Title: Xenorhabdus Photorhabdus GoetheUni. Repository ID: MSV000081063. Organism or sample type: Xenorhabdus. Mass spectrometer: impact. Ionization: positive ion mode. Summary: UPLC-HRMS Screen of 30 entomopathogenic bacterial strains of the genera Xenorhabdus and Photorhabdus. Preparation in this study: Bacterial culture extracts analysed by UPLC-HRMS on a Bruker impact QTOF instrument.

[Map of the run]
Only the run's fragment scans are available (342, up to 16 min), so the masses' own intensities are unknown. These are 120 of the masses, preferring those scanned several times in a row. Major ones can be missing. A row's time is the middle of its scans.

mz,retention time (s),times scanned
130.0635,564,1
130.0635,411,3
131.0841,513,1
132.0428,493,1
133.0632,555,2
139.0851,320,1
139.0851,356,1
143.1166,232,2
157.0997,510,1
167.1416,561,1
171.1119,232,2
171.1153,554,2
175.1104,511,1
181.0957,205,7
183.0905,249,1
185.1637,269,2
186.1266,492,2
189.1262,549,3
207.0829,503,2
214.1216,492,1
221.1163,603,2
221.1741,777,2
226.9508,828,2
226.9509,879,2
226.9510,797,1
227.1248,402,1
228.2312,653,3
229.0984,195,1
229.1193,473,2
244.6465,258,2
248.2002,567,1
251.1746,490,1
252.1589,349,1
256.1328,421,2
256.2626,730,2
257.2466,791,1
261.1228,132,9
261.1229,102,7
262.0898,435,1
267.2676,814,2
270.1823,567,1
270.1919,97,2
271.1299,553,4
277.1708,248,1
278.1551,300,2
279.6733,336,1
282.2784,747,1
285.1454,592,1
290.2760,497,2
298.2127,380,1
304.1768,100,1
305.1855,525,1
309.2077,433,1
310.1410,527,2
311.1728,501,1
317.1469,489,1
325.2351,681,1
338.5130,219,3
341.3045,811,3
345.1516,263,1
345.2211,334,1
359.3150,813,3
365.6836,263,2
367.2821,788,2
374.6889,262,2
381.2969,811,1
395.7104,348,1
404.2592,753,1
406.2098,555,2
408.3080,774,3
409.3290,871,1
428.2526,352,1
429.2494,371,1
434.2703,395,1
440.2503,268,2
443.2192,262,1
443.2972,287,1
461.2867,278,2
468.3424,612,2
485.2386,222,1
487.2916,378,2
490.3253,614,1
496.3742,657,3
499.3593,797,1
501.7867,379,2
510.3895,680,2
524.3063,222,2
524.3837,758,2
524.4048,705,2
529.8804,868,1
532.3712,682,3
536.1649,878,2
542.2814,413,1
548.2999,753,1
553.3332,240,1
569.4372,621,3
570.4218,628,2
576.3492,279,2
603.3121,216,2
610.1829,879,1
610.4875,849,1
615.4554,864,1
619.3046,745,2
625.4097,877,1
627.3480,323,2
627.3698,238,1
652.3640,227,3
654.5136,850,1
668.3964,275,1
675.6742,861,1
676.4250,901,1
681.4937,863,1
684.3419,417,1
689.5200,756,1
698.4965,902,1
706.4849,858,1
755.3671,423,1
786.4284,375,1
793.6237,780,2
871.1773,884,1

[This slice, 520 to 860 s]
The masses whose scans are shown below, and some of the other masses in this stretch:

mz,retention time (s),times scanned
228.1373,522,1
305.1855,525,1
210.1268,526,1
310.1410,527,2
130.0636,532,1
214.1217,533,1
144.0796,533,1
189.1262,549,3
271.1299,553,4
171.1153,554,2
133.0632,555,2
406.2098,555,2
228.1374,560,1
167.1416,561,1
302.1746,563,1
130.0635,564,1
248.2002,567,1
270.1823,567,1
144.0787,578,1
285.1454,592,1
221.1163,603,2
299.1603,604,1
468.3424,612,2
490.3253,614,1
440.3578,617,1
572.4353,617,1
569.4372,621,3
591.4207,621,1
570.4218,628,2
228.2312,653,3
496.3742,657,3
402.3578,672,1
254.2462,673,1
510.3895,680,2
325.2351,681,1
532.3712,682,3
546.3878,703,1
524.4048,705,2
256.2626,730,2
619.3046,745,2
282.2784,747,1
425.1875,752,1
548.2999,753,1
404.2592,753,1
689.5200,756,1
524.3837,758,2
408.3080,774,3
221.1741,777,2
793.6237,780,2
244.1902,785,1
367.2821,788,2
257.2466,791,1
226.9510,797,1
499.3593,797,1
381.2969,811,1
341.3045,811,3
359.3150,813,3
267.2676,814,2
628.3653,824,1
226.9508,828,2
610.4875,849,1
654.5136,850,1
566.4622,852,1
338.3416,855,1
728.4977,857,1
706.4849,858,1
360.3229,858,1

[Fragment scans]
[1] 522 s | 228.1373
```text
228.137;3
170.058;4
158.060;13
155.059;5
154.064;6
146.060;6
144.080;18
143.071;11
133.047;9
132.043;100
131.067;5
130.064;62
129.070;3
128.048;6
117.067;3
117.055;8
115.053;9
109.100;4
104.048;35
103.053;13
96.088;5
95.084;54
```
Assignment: Ion formula C15H18NO+; adduct and structure open.
Annotated peaks: 95.084 C7H11+ | 103.053 C8H7+ | 104.048 C7H6N+ | 115.053 C9H7+ | 128.048 C9H6N+ | 130.064 C9H8N+ (loss of C6H10O) | 132.043 C8H6NO+ (loss of C7H12) | 144.080 C10H10N+ (loss of C5H8O) | 146.060 C9H8NO+ (loss of C6H10) | 154.064 C11H8N+ (loss of C4H10O) | 158.060 C10H8NO+ (loss of C5H10) | 228.137 C15H18NO+ precursor

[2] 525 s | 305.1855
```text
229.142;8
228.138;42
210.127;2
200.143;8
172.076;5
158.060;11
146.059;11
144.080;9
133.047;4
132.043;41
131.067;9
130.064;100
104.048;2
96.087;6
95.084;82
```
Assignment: Best ion formula, uncertain: C17H25N2O3+.
Annotated peaks: 95.084 C7H11+ | 130.064 C9H8N+ | 132.043 C8H6NO+ | 144.080 C10H10N+ | 146.059 C9H8NO+ | 158.060 C10H8NO+ | 172.076 C11H10NO+ | 200.143 C14H18N+ | 228.138 C15H18NO+ (loss of C2H7NO2)

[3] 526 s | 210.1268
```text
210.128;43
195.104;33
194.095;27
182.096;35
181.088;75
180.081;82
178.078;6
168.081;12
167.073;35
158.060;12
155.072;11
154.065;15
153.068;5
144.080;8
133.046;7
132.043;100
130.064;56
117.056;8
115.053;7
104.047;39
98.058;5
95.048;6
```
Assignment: Ion C15H16N+, likely [M+H]+ of C15H15N; structure open.
Annotated peaks: 104.047 C7H6N+ | 115.053 C9H7+ (loss of C6H9N) | 130.064 C9H8N+ (loss of C6H8) | 144.080 C10H10N+ (loss of C5H6) | 153.068 C12H9+ (loss of C3H7N) | 154.065 C11H8N+ (loss of C4H8) | 168.081 C12H10N+ (loss of C3H6) | 180.081 C13H10N+ (loss of C2H6) | 182.096 C13H12N+ (loss of C2H4) | 194.095 C14H12N+ (loss of CH4) | 210.128 C15H16N+ precursor

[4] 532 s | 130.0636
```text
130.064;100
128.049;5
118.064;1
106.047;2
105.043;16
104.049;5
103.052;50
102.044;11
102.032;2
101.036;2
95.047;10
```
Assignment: Ion formula C9H8N+; adduct and structure open.
Annotated peaks: 101.036 C8H5+ (loss of CH3N) | 103.052 C8H7+ (loss of HCN) | 104.049 C7H6N+ (loss of C2H2) | 130.064 C9H8N+ precursor

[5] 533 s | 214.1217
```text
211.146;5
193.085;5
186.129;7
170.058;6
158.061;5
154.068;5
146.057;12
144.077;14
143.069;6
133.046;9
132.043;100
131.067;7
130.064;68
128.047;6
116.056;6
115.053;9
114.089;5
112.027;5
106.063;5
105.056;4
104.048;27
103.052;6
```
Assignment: Ion formula C14H16NO+; adduct and structure open.
Annotated peaks: 103.052 C8H7+ | 104.048 C7H6N+ | 106.063 C7H8N+ | 114.089 C6H12NO+ | 115.053 C9H7+ (loss of C5H9NO) | 128.047 C9H6N+ (loss of C5H10O) | 130.064 C9H8N+ (loss of C5H8O) | 132.043 C8H6NO+ (loss of C6H10) | 146.057 C9H8NO+ (loss of C5H8) | 170.058 C11H8NO+ (loss of C3H8)

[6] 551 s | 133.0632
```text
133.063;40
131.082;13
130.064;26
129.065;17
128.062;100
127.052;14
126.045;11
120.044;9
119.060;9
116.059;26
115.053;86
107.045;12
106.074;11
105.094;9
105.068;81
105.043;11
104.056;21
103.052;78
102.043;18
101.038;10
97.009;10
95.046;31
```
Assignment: Ion C9H9O+, likely [M+H]+ of C9H8O; structure open.
Annotated peaks: 95.046 C6H7O+ (loss of C3H2) | 101.038 C8H5+ (loss of CH4O) | 103.052 C8H7+ (loss of CH2O) | 105.068 C8H9+ (loss of CO) | 115.053 C9H7+ (loss of H2O) | 133.063 C9H9O+ precursor

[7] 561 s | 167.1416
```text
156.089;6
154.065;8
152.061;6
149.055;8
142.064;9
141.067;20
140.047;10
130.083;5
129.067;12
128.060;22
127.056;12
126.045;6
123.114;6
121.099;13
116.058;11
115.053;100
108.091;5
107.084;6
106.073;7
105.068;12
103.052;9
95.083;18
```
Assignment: Best ion formula, uncertain: C11H19O+. A better scan would help confirm this. Some main peaks are unassigned, so the spectrum may be mixed.

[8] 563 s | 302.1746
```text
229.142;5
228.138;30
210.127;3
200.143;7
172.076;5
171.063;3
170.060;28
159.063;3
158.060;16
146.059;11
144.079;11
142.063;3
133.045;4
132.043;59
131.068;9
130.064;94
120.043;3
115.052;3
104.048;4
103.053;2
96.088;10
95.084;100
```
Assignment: Formula candidates: C18H24NO3+ 0.75; C15H28NO3S+ 0.18. If right, neutral C18H23NO3, [M+H]+. Under C18H24NO3+: fragments: 228.138 C15H18NO+, 200.143 C14H18N+, 172.076 C11H10NO+, 170.060 C11H8NO+, 158.060 C10H8NO+, 146.059 C9H8NO+, 144.079 C10H10N+, 132.043 C8H6NO+, 130.064 C9H8N+, 95.084 C7H11+.

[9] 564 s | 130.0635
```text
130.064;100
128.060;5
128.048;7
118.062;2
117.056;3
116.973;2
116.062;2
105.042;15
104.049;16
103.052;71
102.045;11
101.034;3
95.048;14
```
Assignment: Ion C9H8N+, likely [M+H]+ of C9H7N; structure open.
Structure candidates, most likely first: 12% Isoquinoline, c1ccc2cnccc2c1 as [M+H]+ | 12% Quinoline, c1ccc2ncccc2c1 as [M+H]+ | 3% 3-methyl-2-oxindole, CC1C(O)=Nc2ccccc21 as [M+H-H2O]+ | 73% none of these
Annotated peaks: 103.052 C8H7+ (loss of HCN) | 104.049 C7H6N+ (loss of C2H2) | 130.064 C9H8N+ precursor

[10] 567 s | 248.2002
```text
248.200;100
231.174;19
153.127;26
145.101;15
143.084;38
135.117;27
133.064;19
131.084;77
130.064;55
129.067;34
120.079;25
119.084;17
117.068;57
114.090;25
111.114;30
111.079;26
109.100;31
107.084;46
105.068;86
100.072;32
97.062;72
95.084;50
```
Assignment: [M+H]+ of C16H25NO; best candidate, uncertain: 10-phenyldecanamide, NC(=O)CCCCCCCCCc1ccccc1. Likely class: Benzene and substituted derivatives.
Structure candidates for C16H25NO [M+H]+, most likely first: 65% 10-phenyldecanamide, NC(=O)CCCCCCCCCc1ccccc1 | 35% none of these
Annotated peaks: 95.084 C7H11+ | 97.062 C6H9O+ | 105.068 C8H9+ | 107.084 C8H11+ | 109.100 C8H13+ | 111.079 C7H11O+ | 111.114 C8H15+ | 114.090 C6H12NO+ | 117.068 C9H9+ | 119.084 C9H11+ | 120.079 C8H10N+ | 129.067 C10H9+ | 130.064 C9H8N+ | 131.084 C10H11+ | 133.064 C9H9O+ | 135.117 C10H15+ | 145.101 C11H13+ | 153.127 C10H17O+ (loss of C6H9N) | 231.174 C16H23O+ (loss of NH3) | 248.200 C16H26NO+ precursor

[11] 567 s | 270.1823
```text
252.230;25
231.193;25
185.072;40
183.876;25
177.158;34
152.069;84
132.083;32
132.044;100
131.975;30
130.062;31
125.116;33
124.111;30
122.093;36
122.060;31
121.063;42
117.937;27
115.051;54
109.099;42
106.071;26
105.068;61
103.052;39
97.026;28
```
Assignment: Elutes with scan 10, and together they fit one molecule, C16H25NO, as [M+H]+ there and [M+Na]+ here. So this ion is probably C16H25NNaO+.

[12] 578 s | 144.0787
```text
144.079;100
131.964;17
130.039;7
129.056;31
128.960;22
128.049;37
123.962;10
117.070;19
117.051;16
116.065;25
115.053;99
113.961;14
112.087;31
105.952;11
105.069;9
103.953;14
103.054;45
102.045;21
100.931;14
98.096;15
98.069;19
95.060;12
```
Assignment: Best ion formula, uncertain: C10H10N+.
Annotated peaks: 103.054 C8H7+ (loss of C2H3N) | 105.069 C8H9+ (loss of C2HN) | 115.053 C9H7+ (loss of CH3N) | 117.070 C9H9+ (loss of HCN) | 128.049 C9H6N+ (loss of CH4) | 144.079 C10H10N+ precursor

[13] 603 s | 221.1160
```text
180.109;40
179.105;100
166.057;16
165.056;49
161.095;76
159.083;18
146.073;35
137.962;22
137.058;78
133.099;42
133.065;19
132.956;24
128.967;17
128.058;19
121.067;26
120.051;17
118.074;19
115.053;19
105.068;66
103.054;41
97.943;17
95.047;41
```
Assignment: Ion C13H17O3+, likely [M+H]+ of C13H16O3; structure open.
Annotated peaks: 95.047 C6H7O+ | 103.054 C8H7+ | 105.068 C8H9+ | 115.053 C9H7+ | 133.065 C9H9O+ (loss of C4H8O2) | 133.099 C10H13+ (loss of C3H4O3) | 137.058 C8H9O2+ (loss of C5H8O) | 161.095 C11H13O+ (loss of C2H4O2) | 179.105 C11H15O2+ (loss of C2H2O)

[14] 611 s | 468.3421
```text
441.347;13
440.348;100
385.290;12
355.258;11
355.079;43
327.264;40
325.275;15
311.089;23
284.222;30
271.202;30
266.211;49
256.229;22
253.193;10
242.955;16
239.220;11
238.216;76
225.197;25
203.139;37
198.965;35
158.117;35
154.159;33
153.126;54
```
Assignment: [M+H]+ of C25H45N3O5; a weak lead is Xefoampeptide D, CCCCCC1CC(=O)NC(CC(C)C)C(=O)NC(CC(C)C)C(=O)NC(C(C)C)C(=O)O1 or something close to it. Likely class: Peptidomimetics.
Structure candidates for C25H45N3O5 [M+H]+, most likely first: 13% Xefoampeptide D, CCCCC1CC(=O)NC(CC(C)C)C(=O)NC(CC(C)C)C(=O)NC(C(C)(C)C)C(=O)O1 | 9% CCCCCCCC1CC(=O)NC(CC(C)C)C(=O)NC(CC(C)C)C(=O)NC(C)C(=O)O1 (in silico) | 78% none of these
Annotated peaks: 153.126 C10H17O+ | 154.159 C10H20N+ | 158.117 C8H16NO2+ | 225.197 C13H25N2O+ | 238.216 C15H28NO+ | 253.193 C19H25+ | 266.211 C16H28NO2+ | 271.202 C14H27N2O3+ | 284.222 C16H30NO3+ | 385.290 C22H41O5+ (loss of C3H5N3) | 440.348 C24H46N3O4+ (loss of CO)

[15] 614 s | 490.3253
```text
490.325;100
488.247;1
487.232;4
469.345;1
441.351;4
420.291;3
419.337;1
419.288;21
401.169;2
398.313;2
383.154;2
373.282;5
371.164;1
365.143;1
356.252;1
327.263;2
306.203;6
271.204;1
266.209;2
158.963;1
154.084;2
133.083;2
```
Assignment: Appears at about the same time as scan 14, and the two masses fit one molecule, C25H45N3O5, as [M+H]+ there and [M+Na]+ here. The ion is then C25H45N3NaO5+.

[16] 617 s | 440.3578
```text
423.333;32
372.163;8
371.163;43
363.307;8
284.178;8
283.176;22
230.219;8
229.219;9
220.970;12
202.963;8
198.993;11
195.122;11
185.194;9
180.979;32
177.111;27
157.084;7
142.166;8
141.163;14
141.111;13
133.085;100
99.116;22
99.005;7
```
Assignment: Best ion formula, uncertain: C22H50NO7+.
Structure candidates for C22H46O7 [M+NH4]+, most likely first: 45% CCCCCCCCCCOCCOCCOCCOCCOCCOCCO | 55% none of these
Annotated peaks: 99.116 C7H15+ | 133.085 C6H13O3+ | 141.163 C10H21+ | 157.084 C8H13O3+ | 177.111 C8H17O4+ | 195.122 C8H19O5+ | 283.176 C12H27O7+ | 363.307 C20H43O5+ (loss of C2H7NO2)

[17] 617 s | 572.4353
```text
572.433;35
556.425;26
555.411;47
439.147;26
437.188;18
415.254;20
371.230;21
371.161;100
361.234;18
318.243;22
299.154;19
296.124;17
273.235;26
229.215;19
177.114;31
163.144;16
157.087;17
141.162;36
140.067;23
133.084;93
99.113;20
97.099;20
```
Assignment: Best ion formula, uncertain: C28H62NO10+.

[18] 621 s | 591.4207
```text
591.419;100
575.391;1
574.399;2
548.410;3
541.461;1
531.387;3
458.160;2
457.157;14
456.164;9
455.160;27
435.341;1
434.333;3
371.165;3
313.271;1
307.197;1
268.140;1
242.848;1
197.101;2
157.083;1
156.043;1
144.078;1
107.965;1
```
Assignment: Ion formula C29H56N6NaO5+; adduct and structure open. This ion alone may not settle the call.

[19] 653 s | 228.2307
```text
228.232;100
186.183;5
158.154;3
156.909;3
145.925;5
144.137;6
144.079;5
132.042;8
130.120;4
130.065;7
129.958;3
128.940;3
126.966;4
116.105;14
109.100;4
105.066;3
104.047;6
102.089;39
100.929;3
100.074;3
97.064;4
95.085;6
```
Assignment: Best ion formula, uncertain: C14H30NO+.
Structure candidates for C14H29NO [M+H]+, most likely first: 26% Tetradecanamide, CCCCCCCCCCCCCC(N)=O | 14% NN-Dimethyllauramide, CCCCCCCCCCCC(=O)N(C)C | 60% none of these
Annotated peaks: 95.085 C7H11+ | 97.064 C6H9O+ | 100.074 C5H10NO+ | 102.089 C5H12NO+ | 109.100 C8H13+ | 116.105 C6H14NO+ | 130.120 C7H16NO+ (loss of C7H14) | 144.137 C8H18NO+ (loss of C6H12) | 158.154 C9H20NO+ (loss of C5H10) | 186.183 C11H24NO+ (loss of C3H6) | 228.232 C14H30NO+ precursor

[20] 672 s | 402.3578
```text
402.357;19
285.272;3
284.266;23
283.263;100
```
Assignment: [M]+ of C23H48NO4; a weak lead is 2-hexadecanoyloxyethyl-bis(2-hydroxyethyl)-methylazanium, CCCCCCCCCCCCCCCC(=O)OCC[N+](C)(CCO)CCO or something close to it. A better scan would help confirm this.
Annotated peaks: 283.263 C18H35O2+ | 402.357 C23H48NO4+ precursor

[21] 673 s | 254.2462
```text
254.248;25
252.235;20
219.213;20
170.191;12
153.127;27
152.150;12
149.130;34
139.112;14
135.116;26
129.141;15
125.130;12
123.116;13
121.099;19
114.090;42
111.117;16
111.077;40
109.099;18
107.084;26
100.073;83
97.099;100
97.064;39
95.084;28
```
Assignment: Best ion formula, uncertain: C16H32NO+.
Annotated peaks: 95.084 C7H11+ | 97.064 C6H9O+ | 97.099 C7H13+ | 100.073 C5H10NO+ | 107.084 C8H11+ | 109.099 C8H13+ | 111.117 C8H15+ | 114.090 C6H12NO+ | 121.099 C9H13+ | 123.116 C9H15+ | 125.130 C9H17+ | 135.116 C10H15+ | 139.112 C9H15O+ | 153.127 C10H17O+ | 254.248 C16H32NO+ precursor

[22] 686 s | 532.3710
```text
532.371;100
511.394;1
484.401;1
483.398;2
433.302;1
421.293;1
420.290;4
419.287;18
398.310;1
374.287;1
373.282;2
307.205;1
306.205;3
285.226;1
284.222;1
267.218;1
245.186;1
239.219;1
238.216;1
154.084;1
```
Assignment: Best ion formula, uncertain: C28H51N3NaO5+.
Annotated peaks: 285.226 C17H30N2Na+ | 532.371 C28H51N3NaO5+ precursor

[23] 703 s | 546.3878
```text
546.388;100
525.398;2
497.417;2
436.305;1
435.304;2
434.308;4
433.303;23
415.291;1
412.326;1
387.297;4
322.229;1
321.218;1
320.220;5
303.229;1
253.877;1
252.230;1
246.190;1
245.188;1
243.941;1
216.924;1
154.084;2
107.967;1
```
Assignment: Best ion formula, uncertain: C29H53N3NaO5+.
Annotated peaks: 245.188 C17H25O+ | 246.190 C13H25N3Na+ | 320.220 C19H30NO3+ | 546.388 C29H53N3NaO5+ precursor

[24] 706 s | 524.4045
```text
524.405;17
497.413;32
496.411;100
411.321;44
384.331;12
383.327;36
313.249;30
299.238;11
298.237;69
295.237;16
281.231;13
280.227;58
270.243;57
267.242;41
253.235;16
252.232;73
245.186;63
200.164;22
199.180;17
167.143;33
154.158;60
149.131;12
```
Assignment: [M+H]+ of Xefoampeptide E (C29H53N3O5); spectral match. CCCCCCCCC1CC(=O)NC(CC(C)C)C(=O)NC(CC(C)C)C(=O)NC(CC(C)C)C(=O)O1 Stereochemistry is not determined. Compound class: Organic acids and derivatives / Peptidomimetics.
Annotated peaks: 149.131 C11H17+ | 154.158 C10H20N+ | 167.143 C11H19O+ | 199.180 C11H23N2O+ | 200.164 C11H22NO2+ | 252.232 C16H30NO+ | 267.242 C16H31N2O+ | 270.243 C16H32NO2+ | 280.227 C17H30NO2+ | 295.237 C17H31N2O2+ | 298.237 C17H32NO3+ | 313.249 C17H33N2O3+ | 496.411 C28H54N3O4+ (loss of CO) | 524.405 C29H54N3O5+ precursor

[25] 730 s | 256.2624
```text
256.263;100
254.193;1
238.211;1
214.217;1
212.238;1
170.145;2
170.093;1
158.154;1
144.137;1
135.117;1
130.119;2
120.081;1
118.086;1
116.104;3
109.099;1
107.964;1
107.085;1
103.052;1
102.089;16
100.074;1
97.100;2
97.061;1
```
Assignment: Ion C16H34NO+, likely [M+H]+ of C16H33NO; structure open.
Structure candidates for C16H33NO [M+H]+, most likely first: 10% Palmitamide, CCCCCCCCCCCCCCCC(N)=O | 5% N,N-dimethyltetradecanamide, CCCCCCCCCCCCCC(=O)N(C)C | 4% N-methylpentadecanamide, CCCCCCCCCCCCCCC(=O)NC | 81% none of these
Annotated peaks: 97.100 C7H13+ | 100.074 C5H10NO+ | 102.089 C5H12NO+ | 107.085 C8H11+ | 109.099 C8H13+ | 116.104 C6H14NO+ | 135.117 C10H15+ | 144.137 C8H18NO+ | 158.154 C9H20NO+ (loss of C7H14) | 256.263 C16H34NO+ precursor

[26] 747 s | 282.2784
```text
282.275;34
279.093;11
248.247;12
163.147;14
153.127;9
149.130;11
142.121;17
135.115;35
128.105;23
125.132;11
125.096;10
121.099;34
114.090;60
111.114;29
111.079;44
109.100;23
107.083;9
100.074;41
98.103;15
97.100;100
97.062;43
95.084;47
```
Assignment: Ion formula C18H36NO+; adduct and structure open.
Annotated peaks: 95.084 C7H11+ | 97.062 C6H9O+ | 97.100 C7H13+ | 100.074 C5H10NO+ | 107.083 C8H11+ | 109.100 C8H13+ | 111.079 C7H11O+ | 111.114 C8H15+ | 114.090 C6H12NO+ | 121.099 C9H13+ | 125.096 C8H13O+ | 125.132 C9H17+ | 128.105 C7H14NO+ | 135.115 C10H15+ | 142.121 C8H16NO+ | 149.130 C11H17+ | 153.127 C10H17O+ | 282.275 C18H36NO+ precursor

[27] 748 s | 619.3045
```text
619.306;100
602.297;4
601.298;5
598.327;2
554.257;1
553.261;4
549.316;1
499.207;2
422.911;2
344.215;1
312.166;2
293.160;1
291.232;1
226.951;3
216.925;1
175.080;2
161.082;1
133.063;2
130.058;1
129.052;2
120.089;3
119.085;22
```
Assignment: By mass alone: 119.085 C9H11+.

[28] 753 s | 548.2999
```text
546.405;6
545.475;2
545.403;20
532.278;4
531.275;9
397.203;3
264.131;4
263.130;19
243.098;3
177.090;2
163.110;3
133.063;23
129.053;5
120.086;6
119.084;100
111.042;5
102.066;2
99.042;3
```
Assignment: Unknown.

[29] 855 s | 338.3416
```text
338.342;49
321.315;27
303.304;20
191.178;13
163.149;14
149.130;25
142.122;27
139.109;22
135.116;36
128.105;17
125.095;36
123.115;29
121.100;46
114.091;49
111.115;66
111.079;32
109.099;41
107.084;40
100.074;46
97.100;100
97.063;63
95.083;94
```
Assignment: Level 3: C22H43NO | [M+H]+ | FA 22:1 amide or isomer. Class: fatty acid amide.
Annotated peaks: 95.083 C7H11+ | 97.100 C7H13+ | 100.074 C5H10NO+ | 107.084 C8H11+ | 109.099 C8H13+ | 111.115 C8H15+ | 114.091 C6H12NO+ | 121.100 C9H13+ | 123.115 C9H15+ | 125.095 C8H13O+ | 128.105 C7H14NO+ | 135.116 C10H15+ | 139.109 C9H15O+ | 142.122 C8H16NO+ | 149.130 C11H17+ | 303.304 C22H39+ (loss of H2O + NH3) | 321.315 C22H41O+ (loss of NH3) | 338.342 C22H44NO+ precursor

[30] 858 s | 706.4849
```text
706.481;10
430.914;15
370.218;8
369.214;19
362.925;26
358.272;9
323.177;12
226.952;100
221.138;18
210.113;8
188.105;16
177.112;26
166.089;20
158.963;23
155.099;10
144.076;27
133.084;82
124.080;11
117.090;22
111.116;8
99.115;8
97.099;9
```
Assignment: By mass alone: 111.116 C8H15+, 99.115 C7H15+, 97.099 C7H13+.

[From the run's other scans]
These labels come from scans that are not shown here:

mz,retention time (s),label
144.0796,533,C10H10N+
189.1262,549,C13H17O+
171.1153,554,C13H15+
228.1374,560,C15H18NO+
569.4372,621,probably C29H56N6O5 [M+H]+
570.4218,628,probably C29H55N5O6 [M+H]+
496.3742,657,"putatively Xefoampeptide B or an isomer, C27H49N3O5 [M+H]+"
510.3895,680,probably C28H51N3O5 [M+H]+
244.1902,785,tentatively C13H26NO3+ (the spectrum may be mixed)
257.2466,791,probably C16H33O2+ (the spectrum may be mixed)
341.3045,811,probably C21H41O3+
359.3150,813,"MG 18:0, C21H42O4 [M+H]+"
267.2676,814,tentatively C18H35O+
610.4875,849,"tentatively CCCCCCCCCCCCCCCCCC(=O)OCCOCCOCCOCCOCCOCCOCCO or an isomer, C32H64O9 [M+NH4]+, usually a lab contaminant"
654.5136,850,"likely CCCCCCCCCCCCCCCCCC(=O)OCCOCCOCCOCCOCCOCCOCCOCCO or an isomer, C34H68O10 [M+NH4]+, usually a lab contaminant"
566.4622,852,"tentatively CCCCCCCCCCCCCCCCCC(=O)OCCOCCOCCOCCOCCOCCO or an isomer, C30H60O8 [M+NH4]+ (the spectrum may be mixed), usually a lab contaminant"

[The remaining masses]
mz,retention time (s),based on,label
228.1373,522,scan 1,C15H18NO+
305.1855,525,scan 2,tentatively C17H25N2O3+
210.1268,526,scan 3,probably C15H15N [M+H]+
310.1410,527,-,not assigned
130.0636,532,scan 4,C9H8N+
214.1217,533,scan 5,C14H16NO+
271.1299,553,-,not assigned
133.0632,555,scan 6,probably C9H8O [M+H]+
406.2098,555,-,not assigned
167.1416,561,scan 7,tentatively C11H19O+ (the spectrum may be mixed)
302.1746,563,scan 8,not assigned
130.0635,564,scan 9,probably C9H7N [M+H]+
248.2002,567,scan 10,"tentatively 10-phenyldecanamide, C16H25NO [M+H]+"
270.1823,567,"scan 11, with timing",probably [M+Na]+ of the molecule that gives 248.2002 (tentatively 10-phenyldecanamide)
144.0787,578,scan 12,tentatively C10H10N+
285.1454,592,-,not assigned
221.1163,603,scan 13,probably C13H16O3 [M+H]+
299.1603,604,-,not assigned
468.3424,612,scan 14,"tentatively Xefoampeptide D or an isomer, C25H45N3O5 [M+H]+"
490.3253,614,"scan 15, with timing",probably [M+Na]+ of the molecule that gives 468.3424 (tentatively Xefoampeptide D or an isomer)
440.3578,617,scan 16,tentatively C22H50NO7+
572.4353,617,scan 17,tentatively C28H62NO10+
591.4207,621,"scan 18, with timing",probably [M+Na]+ of the molecule that gives 569.4372 (C29H56N6O5)
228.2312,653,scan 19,tentatively C14H30NO+
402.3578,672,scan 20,"tentatively 2-hexadecanoyloxyethyl-bis(2-hydroxyethyl)-methylazanium or an isomer, C23H48NO4 [M]+, usually a lab contaminant"
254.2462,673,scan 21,tentatively C16H32NO+
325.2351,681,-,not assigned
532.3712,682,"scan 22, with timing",probably [M+Na]+ of the molecule that gives 510.3895 (C28H51N3O5)
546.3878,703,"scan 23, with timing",probably [M+Na]+ of the molecule that gives 524.4048 (putatively Xefoampeptide E or an isomer)
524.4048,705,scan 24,"putatively Xefoampeptide E or an isomer, C29H53N3O5 [M+H]+"
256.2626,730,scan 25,probably C16H33NO [M+H]+
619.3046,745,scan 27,not assigned
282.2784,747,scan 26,C18H36NO+
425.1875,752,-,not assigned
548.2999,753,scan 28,not assigned
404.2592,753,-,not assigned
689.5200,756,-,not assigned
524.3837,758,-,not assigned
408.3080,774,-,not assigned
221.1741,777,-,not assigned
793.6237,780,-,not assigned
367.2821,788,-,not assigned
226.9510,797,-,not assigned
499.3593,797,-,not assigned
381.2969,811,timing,probably [M+Na]+ of the molecule that gives 359.3150 (MG 18:0)
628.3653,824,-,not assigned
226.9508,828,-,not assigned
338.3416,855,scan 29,"tentatively FA 22:1 amide or an isomer, C22H43NO [M+H]+, usually a lab contaminant"
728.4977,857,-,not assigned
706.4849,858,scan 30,not assigned
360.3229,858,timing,"probably [M+Na]+ of the molecule that gives 338.3416 (tentatively FA 22:1 amide or an isomer), usually a lab contaminant"

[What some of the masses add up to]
- At 567 s, 2 masses probably come from one molecule, tentatively 10-phenyldecanamide (C16H25NO): 248.2002 [M+H]+ and 270.1823 [M+Na]+.
- At 612 s, 2 masses probably come from one molecule, tentatively Xefoampeptide D or an isomer (C25H45N3O5): 468.3424 [M+H]+ and 490.3253 [M+Na]+.
- At 621 s, 2 masses probably come from one molecule, C29H56N6O5: 569.4372 [M+H]+ and 591.4207 [M+Na]+.
- At 680 s, 2 masses probably come from one molecule, C28H51N3O5: 510.3895 [M+H]+ and 532.3712 [M+Na]+.
- At 705 s, 2 masses probably come from one molecule, putatively Xefoampeptide E or an isomer (C29H53N3O5): 524.4048 [M+H]+ and 546.3878 [M+Na]+.
- At 813 s, 2 masses probably come from one molecule, MG 18:0 (C21H42O4): 359.3150 [M+H]+ and 381.2969 [M+Na]+.
- At 855 s, 2 masses probably come from one molecule, tentatively FA 22:1 amide or an isomer (C22H43NO), usually a lab contaminant: 338.3416 [M+H]+ and 360.3229 [M+Na]+.